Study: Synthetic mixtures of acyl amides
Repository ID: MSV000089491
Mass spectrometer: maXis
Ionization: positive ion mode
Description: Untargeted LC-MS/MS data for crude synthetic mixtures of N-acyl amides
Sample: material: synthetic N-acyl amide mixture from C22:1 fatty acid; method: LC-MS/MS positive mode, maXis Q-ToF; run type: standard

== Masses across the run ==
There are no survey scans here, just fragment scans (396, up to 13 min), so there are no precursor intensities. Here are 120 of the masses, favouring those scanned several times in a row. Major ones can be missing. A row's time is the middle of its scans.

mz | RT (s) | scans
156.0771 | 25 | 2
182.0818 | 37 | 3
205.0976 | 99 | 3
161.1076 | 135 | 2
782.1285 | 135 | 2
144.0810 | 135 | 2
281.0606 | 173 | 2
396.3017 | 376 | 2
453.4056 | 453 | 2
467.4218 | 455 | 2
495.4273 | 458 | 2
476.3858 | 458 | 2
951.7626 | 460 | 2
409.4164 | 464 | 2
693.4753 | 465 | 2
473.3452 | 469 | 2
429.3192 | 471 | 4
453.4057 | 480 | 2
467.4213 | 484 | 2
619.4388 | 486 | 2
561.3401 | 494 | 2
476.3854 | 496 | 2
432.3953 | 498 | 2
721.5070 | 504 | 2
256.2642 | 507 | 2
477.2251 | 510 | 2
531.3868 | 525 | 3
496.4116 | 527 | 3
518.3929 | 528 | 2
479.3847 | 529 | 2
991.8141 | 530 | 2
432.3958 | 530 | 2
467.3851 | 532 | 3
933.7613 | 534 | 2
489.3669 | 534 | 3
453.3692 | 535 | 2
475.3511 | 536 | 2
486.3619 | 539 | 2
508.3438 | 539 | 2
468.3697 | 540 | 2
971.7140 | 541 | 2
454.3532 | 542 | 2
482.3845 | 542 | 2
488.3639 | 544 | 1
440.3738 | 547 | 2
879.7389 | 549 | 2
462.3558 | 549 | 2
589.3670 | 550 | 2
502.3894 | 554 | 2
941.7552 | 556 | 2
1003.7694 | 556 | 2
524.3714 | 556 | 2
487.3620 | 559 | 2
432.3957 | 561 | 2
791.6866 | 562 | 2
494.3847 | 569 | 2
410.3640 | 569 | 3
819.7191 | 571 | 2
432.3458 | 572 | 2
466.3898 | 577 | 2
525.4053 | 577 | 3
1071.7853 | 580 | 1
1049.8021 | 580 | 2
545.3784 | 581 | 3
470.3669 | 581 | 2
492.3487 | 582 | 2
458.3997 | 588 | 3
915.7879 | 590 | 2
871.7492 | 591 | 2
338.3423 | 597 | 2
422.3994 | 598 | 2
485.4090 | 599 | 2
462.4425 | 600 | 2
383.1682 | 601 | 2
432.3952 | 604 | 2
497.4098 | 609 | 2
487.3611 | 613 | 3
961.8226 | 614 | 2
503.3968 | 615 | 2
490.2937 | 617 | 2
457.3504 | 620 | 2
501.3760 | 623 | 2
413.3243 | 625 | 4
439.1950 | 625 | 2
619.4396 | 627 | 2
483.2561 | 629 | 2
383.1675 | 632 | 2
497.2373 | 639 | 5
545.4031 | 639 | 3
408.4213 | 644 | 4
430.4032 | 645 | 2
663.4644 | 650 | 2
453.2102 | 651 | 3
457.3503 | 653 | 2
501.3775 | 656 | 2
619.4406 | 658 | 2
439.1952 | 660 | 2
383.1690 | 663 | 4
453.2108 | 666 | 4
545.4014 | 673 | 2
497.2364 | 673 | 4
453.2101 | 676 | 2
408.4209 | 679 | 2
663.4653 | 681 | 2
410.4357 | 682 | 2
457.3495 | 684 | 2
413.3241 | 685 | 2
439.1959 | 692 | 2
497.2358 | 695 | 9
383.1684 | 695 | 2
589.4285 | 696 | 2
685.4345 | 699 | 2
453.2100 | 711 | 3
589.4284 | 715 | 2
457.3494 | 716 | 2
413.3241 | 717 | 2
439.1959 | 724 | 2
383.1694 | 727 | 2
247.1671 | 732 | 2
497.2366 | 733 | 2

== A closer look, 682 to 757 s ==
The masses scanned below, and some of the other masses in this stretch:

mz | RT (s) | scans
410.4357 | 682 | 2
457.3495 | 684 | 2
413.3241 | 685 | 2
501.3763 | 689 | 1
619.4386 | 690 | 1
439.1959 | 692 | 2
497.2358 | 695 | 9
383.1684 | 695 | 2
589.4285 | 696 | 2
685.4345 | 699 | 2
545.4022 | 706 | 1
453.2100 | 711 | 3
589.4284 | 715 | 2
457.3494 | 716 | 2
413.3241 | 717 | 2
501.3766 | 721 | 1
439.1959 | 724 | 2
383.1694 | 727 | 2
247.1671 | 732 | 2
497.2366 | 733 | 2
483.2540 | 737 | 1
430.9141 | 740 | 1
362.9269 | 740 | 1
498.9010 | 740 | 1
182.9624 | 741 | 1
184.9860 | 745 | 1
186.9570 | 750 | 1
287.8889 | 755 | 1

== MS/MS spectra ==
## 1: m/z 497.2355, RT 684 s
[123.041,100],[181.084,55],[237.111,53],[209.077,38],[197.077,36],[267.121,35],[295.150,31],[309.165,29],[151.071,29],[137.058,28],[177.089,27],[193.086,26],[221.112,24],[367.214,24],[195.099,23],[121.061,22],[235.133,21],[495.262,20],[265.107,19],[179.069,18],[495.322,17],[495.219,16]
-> Likely formula C23H38O10 ([M+Na]+, ion C23H38NaO10+). This scan alone may not settle the call. Confidence 0.71.
Peak formulas, by exact mass: 137.058 = C6H10NaO2+; 177.089 = C9H14NaO2+; 179.069 = C8H12NaO3+; 181.084 = C8H14NaO3+; 193.086 = C11H13O3+; 195.099 = C9H16NaO3+; 235.133 = C14H19O3+; 237.111 = C11H18NaO4+; 265.107 = C14H17O5+; 267.121 = C12H20NaO5+

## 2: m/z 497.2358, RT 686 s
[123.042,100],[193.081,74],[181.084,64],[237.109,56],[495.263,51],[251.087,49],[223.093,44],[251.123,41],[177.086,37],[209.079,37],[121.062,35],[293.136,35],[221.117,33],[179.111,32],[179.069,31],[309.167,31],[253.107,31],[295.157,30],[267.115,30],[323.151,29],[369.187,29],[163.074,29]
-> Likely formula C23H38O10 ([M+Na]+, ion C23H38NaO10+). This scan alone may not settle the call. Confidence 0.85.
Peak formulas, by exact mass: 121.062 = C6H10NaO+; 163.074 = C8H12NaO2+; 179.069 = C8H12NaO3+; 181.084 = C8H14NaO3+; 209.079 = C9H14NaO4+; 221.117 = C13H17O3+; 237.109 = C11H18NaO4+; 251.087 = C20H11+; 253.107 = C13H17O5+; 293.136 = C14H22NaO5+; 309.167 = C15H26NaO5+ (C8H12O5 lost); 323.151 = C17H23O6+

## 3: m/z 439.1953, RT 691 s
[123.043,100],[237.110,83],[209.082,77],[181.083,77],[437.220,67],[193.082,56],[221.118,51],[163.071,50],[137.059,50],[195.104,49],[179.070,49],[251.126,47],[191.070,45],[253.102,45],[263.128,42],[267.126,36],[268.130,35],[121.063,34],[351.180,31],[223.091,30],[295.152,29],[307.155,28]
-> Not annotated.

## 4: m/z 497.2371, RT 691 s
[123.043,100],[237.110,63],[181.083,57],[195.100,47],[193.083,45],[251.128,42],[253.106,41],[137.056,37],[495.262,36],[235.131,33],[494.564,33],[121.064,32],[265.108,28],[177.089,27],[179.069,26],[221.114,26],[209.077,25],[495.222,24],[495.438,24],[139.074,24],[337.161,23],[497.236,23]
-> Likely formula C23H38O10 ([M+Na]+, ion C23H38NaO10+). This scan alone may not settle the call. Confidence 0.85.
Peak formulas, by exact mass: 121.064 = C8H9O+; 139.074 = C6H12NaO2+; 177.089 = C9H14NaO2+; 179.069 = C8H12NaO3+; 181.083 = C8H14NaO3+; 193.083 = C9H14NaO3+; 195.100 = C9H16NaO3+; 221.114 = C11H18NaO3+; 235.131 = C12H20NaO3+; 237.110 = C11H18NaO4+; 251.128 = C14H19O4+; 253.106 = C11H18NaO5+; 265.108 = C14H17O5+; 337.161 = C16H26NaO6+ (C7H12O4 lost); 497.236 = C23H38NaO10+ (precursor)

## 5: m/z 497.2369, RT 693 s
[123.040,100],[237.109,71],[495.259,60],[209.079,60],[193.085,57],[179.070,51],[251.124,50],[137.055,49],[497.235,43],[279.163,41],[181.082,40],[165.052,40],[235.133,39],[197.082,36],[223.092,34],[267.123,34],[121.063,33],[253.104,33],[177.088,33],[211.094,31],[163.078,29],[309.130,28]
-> The ion is C23H38NaO10+. This scan alone may not settle the call.

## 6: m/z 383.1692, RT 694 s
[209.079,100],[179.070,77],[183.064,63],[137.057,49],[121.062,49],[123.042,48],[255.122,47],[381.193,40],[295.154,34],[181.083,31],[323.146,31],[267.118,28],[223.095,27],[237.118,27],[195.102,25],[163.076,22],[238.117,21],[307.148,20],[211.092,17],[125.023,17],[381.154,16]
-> Ion formula probably C18H24N4NaO4+. Confidence 0.56.
Peak formulas, by exact mass: 121.062 = C6H10NaO+; 125.023 = C6H5O3+; 137.057 = C6H10NaO2+; 163.076 = C10H11O2+; 179.070 = C10H11O3+; 181.083 = C8H14NaO3+; 195.102 = C11H15O3+ (C7H9N4NaO lost); 209.079 = C9H14NaO4+ (C9H10N4 lost); 238.117 = C9H17N3NaO3+ (C9H7NO lost); 255.122 = C12H16N4NaO+ (C6H8O3 lost); 295.154 = C15H20N4NaO+ (C3H4O3 lost)

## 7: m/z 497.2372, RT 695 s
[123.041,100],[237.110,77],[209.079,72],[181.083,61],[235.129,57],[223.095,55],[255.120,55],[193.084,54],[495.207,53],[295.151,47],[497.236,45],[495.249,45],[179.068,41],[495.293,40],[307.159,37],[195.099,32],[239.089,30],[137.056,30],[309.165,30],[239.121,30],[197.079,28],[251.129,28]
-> Ion formula probably C23H38NaO10+. Confidence 0.67.
Peak formulas, by exact mass: 179.068 = C8H12NaO3+; 181.083 = C8H14NaO3+; 193.084 = C9H14NaO3+; 195.099 = C9H16NaO3+; 197.079 = C8H14NaO4+; 209.079 = C9H14NaO4+; 223.095 = C10H16NaO4+; 237.110 = C11H18NaO4+; 239.089 = C10H16NaO5+; 251.129 = C14H19O4+; 255.120 = C11H20NaO5+; 497.236 = C23H38NaO10+ (precursor)

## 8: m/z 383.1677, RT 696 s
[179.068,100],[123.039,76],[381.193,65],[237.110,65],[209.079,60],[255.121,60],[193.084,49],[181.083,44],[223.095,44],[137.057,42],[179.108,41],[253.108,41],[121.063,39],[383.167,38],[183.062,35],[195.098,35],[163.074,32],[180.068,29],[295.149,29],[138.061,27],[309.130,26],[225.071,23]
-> Likely formula C17H28O8 ([M+Na]+, ion C17H28NaO8+). Confidence 0.78.
Peak formulas, by exact mass: 121.063 = C6H10NaO+; 137.057 = C6H10NaO2+; 163.074 = C8H12NaO2+; 179.068 = C8H12NaO3+; 183.062 = C7H12NaO4+; 193.084 = C9H14NaO3+ (C8H14O5 lost); 209.079 = C9H14NaO4+ (C8H14O4 lost); 223.095 = C10H16NaO4+ (C7H12O4 lost); 237.110 = C11H18NaO4+ (C6H10O4 lost); 253.108 = C13H17O5+; 255.121 = C11H20NaO5+ (C6H8O3 lost); 383.167 = C17H28NaO8+ (precursor)

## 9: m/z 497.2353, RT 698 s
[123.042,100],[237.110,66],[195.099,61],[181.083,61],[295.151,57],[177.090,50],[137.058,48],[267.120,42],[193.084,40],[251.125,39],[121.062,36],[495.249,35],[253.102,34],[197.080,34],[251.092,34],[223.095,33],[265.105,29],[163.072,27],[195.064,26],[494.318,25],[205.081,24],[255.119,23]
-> Likely formula C23H38O10 ([M+Na]+, ion C23H38NaO10+). This scan alone may not settle the call. Confidence 0.71.
Peak formulas, by exact mass: 121.062 = C6H10NaO+; 137.058 = C6H10NaO2+; 181.083 = C8H14NaO3+; 193.084 = C9H14NaO3+; 195.099 = C9H16NaO3+; 223.095 = C10H16NaO4+; 237.110 = C11H18NaO4+; 251.092 = C13H15O5+; 251.125 = C12H20NaO4+; 253.102 = C20H13+; 265.105 = C12H18NaO5+; 267.120 = C12H20NaO5+; 295.151 = C14H24NaO5+

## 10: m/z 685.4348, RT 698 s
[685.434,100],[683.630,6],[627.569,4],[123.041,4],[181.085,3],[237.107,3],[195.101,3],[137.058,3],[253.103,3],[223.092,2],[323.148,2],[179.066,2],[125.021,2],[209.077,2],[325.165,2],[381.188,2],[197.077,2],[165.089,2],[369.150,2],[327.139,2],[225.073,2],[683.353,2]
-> Ion formula probably C42H63NaO4P+. Another ion of the same compound would help confirm this.

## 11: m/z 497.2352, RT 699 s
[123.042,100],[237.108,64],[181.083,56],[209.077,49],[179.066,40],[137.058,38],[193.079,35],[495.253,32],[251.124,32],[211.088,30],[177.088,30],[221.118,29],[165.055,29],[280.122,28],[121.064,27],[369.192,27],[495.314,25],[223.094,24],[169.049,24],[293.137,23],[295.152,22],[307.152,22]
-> Likely formula C23H38O10 ([M+Na]+, ion C23H38NaO10+). This scan alone may not settle the call. Confidence 0.80.
Peak formulas, by exact mass: 137.058 = C6H10NaO2+; 165.055 = C9H9O3+; 169.049 = C8H9O4+; 177.088 = C9H14NaO2+; 181.083 = C8H14NaO3+; 221.118 = C13H17O3+; 223.094 = C10H16NaO4+; 293.137 = C14H22NaO5+; 295.152 = C14H24NaO5+; 307.152 = C15H24NaO5+ (C8H14O5 lost); 369.192 = C19H29O7+ (C4H9NaO3 lost)

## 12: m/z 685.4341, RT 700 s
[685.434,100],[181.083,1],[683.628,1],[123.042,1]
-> The ion is C42H63NaO4P+. Another ion of the same compound would help confirm this.

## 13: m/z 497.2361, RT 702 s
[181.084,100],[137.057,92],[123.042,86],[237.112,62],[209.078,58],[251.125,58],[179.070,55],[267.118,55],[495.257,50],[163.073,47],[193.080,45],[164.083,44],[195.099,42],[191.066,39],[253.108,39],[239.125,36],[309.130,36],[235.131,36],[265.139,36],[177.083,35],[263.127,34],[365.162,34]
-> Likely formula C23H38O10 ([M+Na]+, ion C23H38NaO10+). This scan alone may not settle the call. Confidence 0.83.
Peak formulas, by exact mass: 137.057 = C6H10NaO2+; 163.073 = C8H12NaO2+; 164.083 = C10H12O2+•; 179.070 = C10H11O3+; 181.084 = C8H14NaO3+; 195.099 = C9H16NaO3+; 209.078 = C9H14NaO4+; 235.131 = C12H20NaO3+; 237.112 = C13H17O4+; 239.125 = C11H20NaO4+; 251.125 = C12H20NaO4+; 253.108 = C13H17O5+; 263.127 = C13H20NaO4+; 267.118 = C21H15+

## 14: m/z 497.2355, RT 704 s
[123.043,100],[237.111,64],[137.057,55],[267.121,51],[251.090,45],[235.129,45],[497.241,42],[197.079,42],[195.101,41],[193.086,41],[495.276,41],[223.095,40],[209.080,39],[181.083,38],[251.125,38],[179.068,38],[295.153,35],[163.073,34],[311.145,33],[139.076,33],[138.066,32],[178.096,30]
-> Ion formula probably C23H38NaO10+. Confidence 0.65.
Peak formulas, by exact mass: 137.057 = C6H10NaO2+; 139.076 = C8H11O2+; 163.073 = C8H12NaO2+; 179.068 = C8H12NaO3+; 181.083 = C8H14NaO3+; 193.086 = C11H13O3+; 195.101 = C11H15O3+; 197.079 = C8H14NaO4+; 223.095 = C10H16NaO4+; 237.111 = C11H18NaO4+; 251.090 = C11H16NaO5+; 251.125 = C12H20NaO4+; 267.121 = C12H20NaO5+; 295.153 = C14H24NaO5+; 497.241 = C23H38NaO10+ (precursor)

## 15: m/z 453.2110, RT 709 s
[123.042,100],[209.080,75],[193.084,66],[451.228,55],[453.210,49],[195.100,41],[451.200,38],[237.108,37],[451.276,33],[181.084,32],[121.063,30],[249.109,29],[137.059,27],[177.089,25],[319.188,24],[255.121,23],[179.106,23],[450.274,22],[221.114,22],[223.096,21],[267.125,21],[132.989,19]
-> Ion formula probably C21H34NaO9+. This scan alone may not settle the call. Confidence 0.75.
Peak formulas, by exact mass: 121.063 = C6H10NaO+; 137.059 = C8H9O2+; 177.089 = C9H14NaO2+; 179.106 = C11H15O2+; 181.084 = C8H14NaO3+; 193.084 = C9H14NaO3+; 195.100 = C9H16NaO3+; 221.114 = C11H18NaO3+; 223.096 = C12H15O4+; 249.109 = C12H18NaO4+; 255.121 = C11H20NaO5+ (C10H14O4 lost); 319.188 = C17H28NaO4+ (C4H6O5 lost); 453.210 = C21H34NaO9+ (precursor)

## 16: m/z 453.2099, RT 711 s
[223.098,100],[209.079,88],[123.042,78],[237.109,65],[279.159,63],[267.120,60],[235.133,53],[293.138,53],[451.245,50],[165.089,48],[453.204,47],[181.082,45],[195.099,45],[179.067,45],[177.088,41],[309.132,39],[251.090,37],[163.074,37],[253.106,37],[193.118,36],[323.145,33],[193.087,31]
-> Ion formula probably C21H34NaO9+. Confidence 0.76.
Peak formulas, by exact mass: 163.074 = C8H12NaO2+; 165.089 = C8H14NaO2+; 193.087 = C11H13O3+; 195.099 = C9H16NaO3+; 209.079 = C9H14NaO4+; 223.098 = C12H15O4+; 235.133 = C14H19O3+; 237.109 = C11H18NaO4+; 251.090 = C11H16NaO5+; 253.106 = C11H18NaO5+; 267.120 = C12H20NaO5+ (C9H14O4 lost); 279.159 = C16H23O4+ (C5H11NaO5 lost); 293.138 = C16H21O5+; 309.132 = C14H22NaO6+ (C7H12O3 lost)

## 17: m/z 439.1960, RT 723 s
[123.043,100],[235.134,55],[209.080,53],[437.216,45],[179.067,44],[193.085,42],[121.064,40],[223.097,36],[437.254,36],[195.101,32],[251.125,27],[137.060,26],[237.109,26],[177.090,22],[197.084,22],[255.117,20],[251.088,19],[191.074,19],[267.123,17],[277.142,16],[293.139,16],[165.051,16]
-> Neutral losses: C6H10O4 to 293.139, C6H10O5 to 277.142.

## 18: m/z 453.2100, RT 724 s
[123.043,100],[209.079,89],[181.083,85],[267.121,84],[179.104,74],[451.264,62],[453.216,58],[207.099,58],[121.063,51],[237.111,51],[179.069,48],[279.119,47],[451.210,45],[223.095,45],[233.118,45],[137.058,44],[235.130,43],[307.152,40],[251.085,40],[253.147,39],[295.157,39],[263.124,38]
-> Neutral losses: C6H10O4 to 307.152.

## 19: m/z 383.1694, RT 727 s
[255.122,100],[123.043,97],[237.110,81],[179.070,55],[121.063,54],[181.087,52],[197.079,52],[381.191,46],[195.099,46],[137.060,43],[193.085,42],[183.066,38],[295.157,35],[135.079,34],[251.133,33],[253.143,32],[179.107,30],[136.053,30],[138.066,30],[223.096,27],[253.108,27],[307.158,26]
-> Likely formula C17H28O8 ([M+Na]+, ion C17H28NaO8+). Confidence 0.84.
Peak formulas, by exact mass: 121.063 = C6H10NaO+; 135.079 = C7H12NaO+; 137.060 = C8H9O2+; 179.070 = C10H11O3+; 179.107 = C11H15O2+; 181.087 = C10H13O3+; 183.066 = C9H11O4+; 195.099 = C9H16NaO3+ (C8H12O5 lost); 197.079 = C8H14NaO4+ (C9H14O4 lost); 223.096 = C12H15O4+; 237.110 = C11H18NaO4+ (C6H10O4 lost); 253.108 = C13H17O5+; 253.143 = C14H21O4+ (C3H7NaO4 lost); 255.122 = C11H20NaO5+ (C6H8O3 lost)

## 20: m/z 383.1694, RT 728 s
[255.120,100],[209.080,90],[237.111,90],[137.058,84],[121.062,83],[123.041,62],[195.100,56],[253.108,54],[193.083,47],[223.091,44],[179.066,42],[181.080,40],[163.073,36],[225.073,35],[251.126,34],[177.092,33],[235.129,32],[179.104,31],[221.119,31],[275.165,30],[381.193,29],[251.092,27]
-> Likely formula C17H28O8 ([M+Na]+, ion C17H28NaO8+). Confidence 0.85.
Peak formulas, by exact mass: 121.062 = C6H10NaO+; 137.058 = C6H10NaO2+; 163.073 = C8H12NaO2+; 177.092 = C11H13O2+; 179.104 = C9H16NaO2+; 193.083 = C9H14NaO3+ (C8H14O5 lost); 195.100 = C9H16NaO3+ (C8H12O5 lost); 237.111 = C11H18NaO4+ (C6H10O4 lost); 251.126 = C12H20NaO4+ (C5H8O4 lost); 253.108 = C13H17O5+; 255.120 = C11H20NaO5+ (C6H8O3 lost)

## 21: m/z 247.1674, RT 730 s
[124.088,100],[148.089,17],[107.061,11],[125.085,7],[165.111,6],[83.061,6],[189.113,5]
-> Ion formula probably C12H19N6+. Confidence 0.74.
Peak formulas, by exact mass: 83.061 = C4H7N2+ (C8H12N4 lost); 107.061 = C6H7N2+ (C6H12N4 lost); 124.088 = C6H10N3+ (C6H9N3 lost); 189.113 = C10H13N4+ (C2H6N2 lost)

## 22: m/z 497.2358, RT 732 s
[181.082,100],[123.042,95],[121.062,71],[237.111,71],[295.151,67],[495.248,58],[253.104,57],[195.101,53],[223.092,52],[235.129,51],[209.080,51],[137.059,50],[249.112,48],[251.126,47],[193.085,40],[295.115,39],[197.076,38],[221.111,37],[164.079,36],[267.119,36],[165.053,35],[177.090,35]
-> The ion is C23H38NaO10+. This scan alone may not settle the call.

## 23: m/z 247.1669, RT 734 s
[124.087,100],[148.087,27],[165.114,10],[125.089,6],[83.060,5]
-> Ion formula probably C12H19N6+. Confidence 0.74.
Peak formulas, by exact mass: 83.060 = C4H7N2+ (C8H12N4 lost); 124.087 = C6H10N3+ (C6H9N3 lost); 148.087 = C8H10N3+ (C4H9N3 lost); 165.114 = C8H13N4+ (C4H6N2 lost)

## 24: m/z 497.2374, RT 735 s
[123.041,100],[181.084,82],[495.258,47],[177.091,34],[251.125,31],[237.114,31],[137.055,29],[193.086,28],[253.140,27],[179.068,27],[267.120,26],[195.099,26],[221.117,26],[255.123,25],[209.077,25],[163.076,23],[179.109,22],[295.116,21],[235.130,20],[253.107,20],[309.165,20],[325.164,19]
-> Likely formula C23H38O10 ([M+Na]+, ion C23H38NaO10+). This scan alone may not settle the call. Confidence 0.82.
Peak formulas, by exact mass: 163.076 = C10H11O2+; 177.091 = C11H13O2+; 179.068 = C8H12NaO3+; 181.084 = C8H14NaO3+; 193.086 = C11H13O3+; 195.099 = C9H16NaO3+; 221.117 = C13H17O3+; 237.114 = C13H17O4+; 253.107 = C13H17O5+; 253.140 = C12H22NaO4+; 255.123 = C13H19O5+; 267.120 = C12H20NaO5+; 295.116 = C13H20NaO6+

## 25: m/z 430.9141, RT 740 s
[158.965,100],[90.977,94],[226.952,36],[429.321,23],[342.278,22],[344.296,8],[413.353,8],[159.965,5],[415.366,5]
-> Reads as salt cluster ion. Confidence 0.84.

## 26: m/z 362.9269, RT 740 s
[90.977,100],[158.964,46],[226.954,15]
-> Reads as salt cluster ion. Confidence 0.94.

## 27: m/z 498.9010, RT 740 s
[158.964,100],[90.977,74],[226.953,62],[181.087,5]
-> Reads as salt cluster ion. Confidence 0.96.

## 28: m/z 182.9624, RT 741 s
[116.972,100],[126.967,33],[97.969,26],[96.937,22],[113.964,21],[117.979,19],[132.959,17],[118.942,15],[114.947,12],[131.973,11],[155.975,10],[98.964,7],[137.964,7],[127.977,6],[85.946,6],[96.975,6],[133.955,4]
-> Reads as inorganic or metal-containing ion. Confidence 0.80.

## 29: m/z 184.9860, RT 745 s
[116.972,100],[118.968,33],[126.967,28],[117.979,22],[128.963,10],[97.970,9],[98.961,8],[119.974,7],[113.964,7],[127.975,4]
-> Reads as inorganic or metal-containing ion. Confidence 0.80.

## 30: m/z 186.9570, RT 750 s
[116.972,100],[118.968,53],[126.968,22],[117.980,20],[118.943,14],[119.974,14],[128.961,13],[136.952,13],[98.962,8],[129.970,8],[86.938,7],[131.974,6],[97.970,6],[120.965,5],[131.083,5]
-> Reads as inorganic or metal-containing ion. Confidence 0.80.

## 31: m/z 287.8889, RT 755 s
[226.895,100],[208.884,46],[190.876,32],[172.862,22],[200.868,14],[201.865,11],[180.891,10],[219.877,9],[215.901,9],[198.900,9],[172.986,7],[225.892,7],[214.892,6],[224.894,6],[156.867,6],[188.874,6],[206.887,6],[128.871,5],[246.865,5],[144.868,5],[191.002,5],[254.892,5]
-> Reads as inorganic or metal-containing ion. Confidence 0.80.

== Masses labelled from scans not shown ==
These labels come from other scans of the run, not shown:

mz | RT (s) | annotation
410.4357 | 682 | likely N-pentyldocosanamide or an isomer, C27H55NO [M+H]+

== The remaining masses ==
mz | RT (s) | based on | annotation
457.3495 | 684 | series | probably a PEG-type polymer or detergent, in a series with steps of C2H4O
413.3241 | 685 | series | probably a PEG-type polymer or detergent, in a series with steps of C2H4O
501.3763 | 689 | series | probably a PEG-type polymer or detergent, in a series with steps of C2H4O
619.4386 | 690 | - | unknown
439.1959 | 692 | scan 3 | unknown
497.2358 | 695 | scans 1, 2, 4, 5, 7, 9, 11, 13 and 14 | probably C23H38O10 [M+Na]+
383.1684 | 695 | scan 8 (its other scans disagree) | probably C17H28O8 [M+Na]+
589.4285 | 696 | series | probably a PEG-type polymer or detergent, in a series with steps of C2H4O
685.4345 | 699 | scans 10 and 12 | tentatively C42H63NaO4P+
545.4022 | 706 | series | probably a PEG-type polymer or detergent, in a series with steps of C2H4O
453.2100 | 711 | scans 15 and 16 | tentatively C21H34NaO9+
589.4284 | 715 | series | probably a PEG-type polymer or detergent, in a series with steps of C2H4O
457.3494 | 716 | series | probably a PEG-type polymer or detergent, in a series with steps of C2H4O
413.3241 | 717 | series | probably a PEG-type polymer or detergent, in a series with steps of C2H4O
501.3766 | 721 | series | probably a PEG-type polymer or detergent, in a series with steps of C2H4O
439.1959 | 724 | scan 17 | unknown
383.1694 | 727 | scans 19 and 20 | probably C17H28O8 [M+Na]+
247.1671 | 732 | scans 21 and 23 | tentatively C12H19N6+
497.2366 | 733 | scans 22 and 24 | probably C23H38O10 [M+Na]+
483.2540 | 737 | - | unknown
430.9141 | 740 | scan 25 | probably a salt cluster ion
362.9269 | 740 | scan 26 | probably a salt cluster ion
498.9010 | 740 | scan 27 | probably a salt cluster ion
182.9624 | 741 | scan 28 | probably an inorganic or metal-containing ion
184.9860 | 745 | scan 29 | probably an inorganic or metal-containing ion
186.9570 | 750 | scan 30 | probably an inorganic or metal-containing ion
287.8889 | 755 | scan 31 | probably an inorganic or metal-containing ion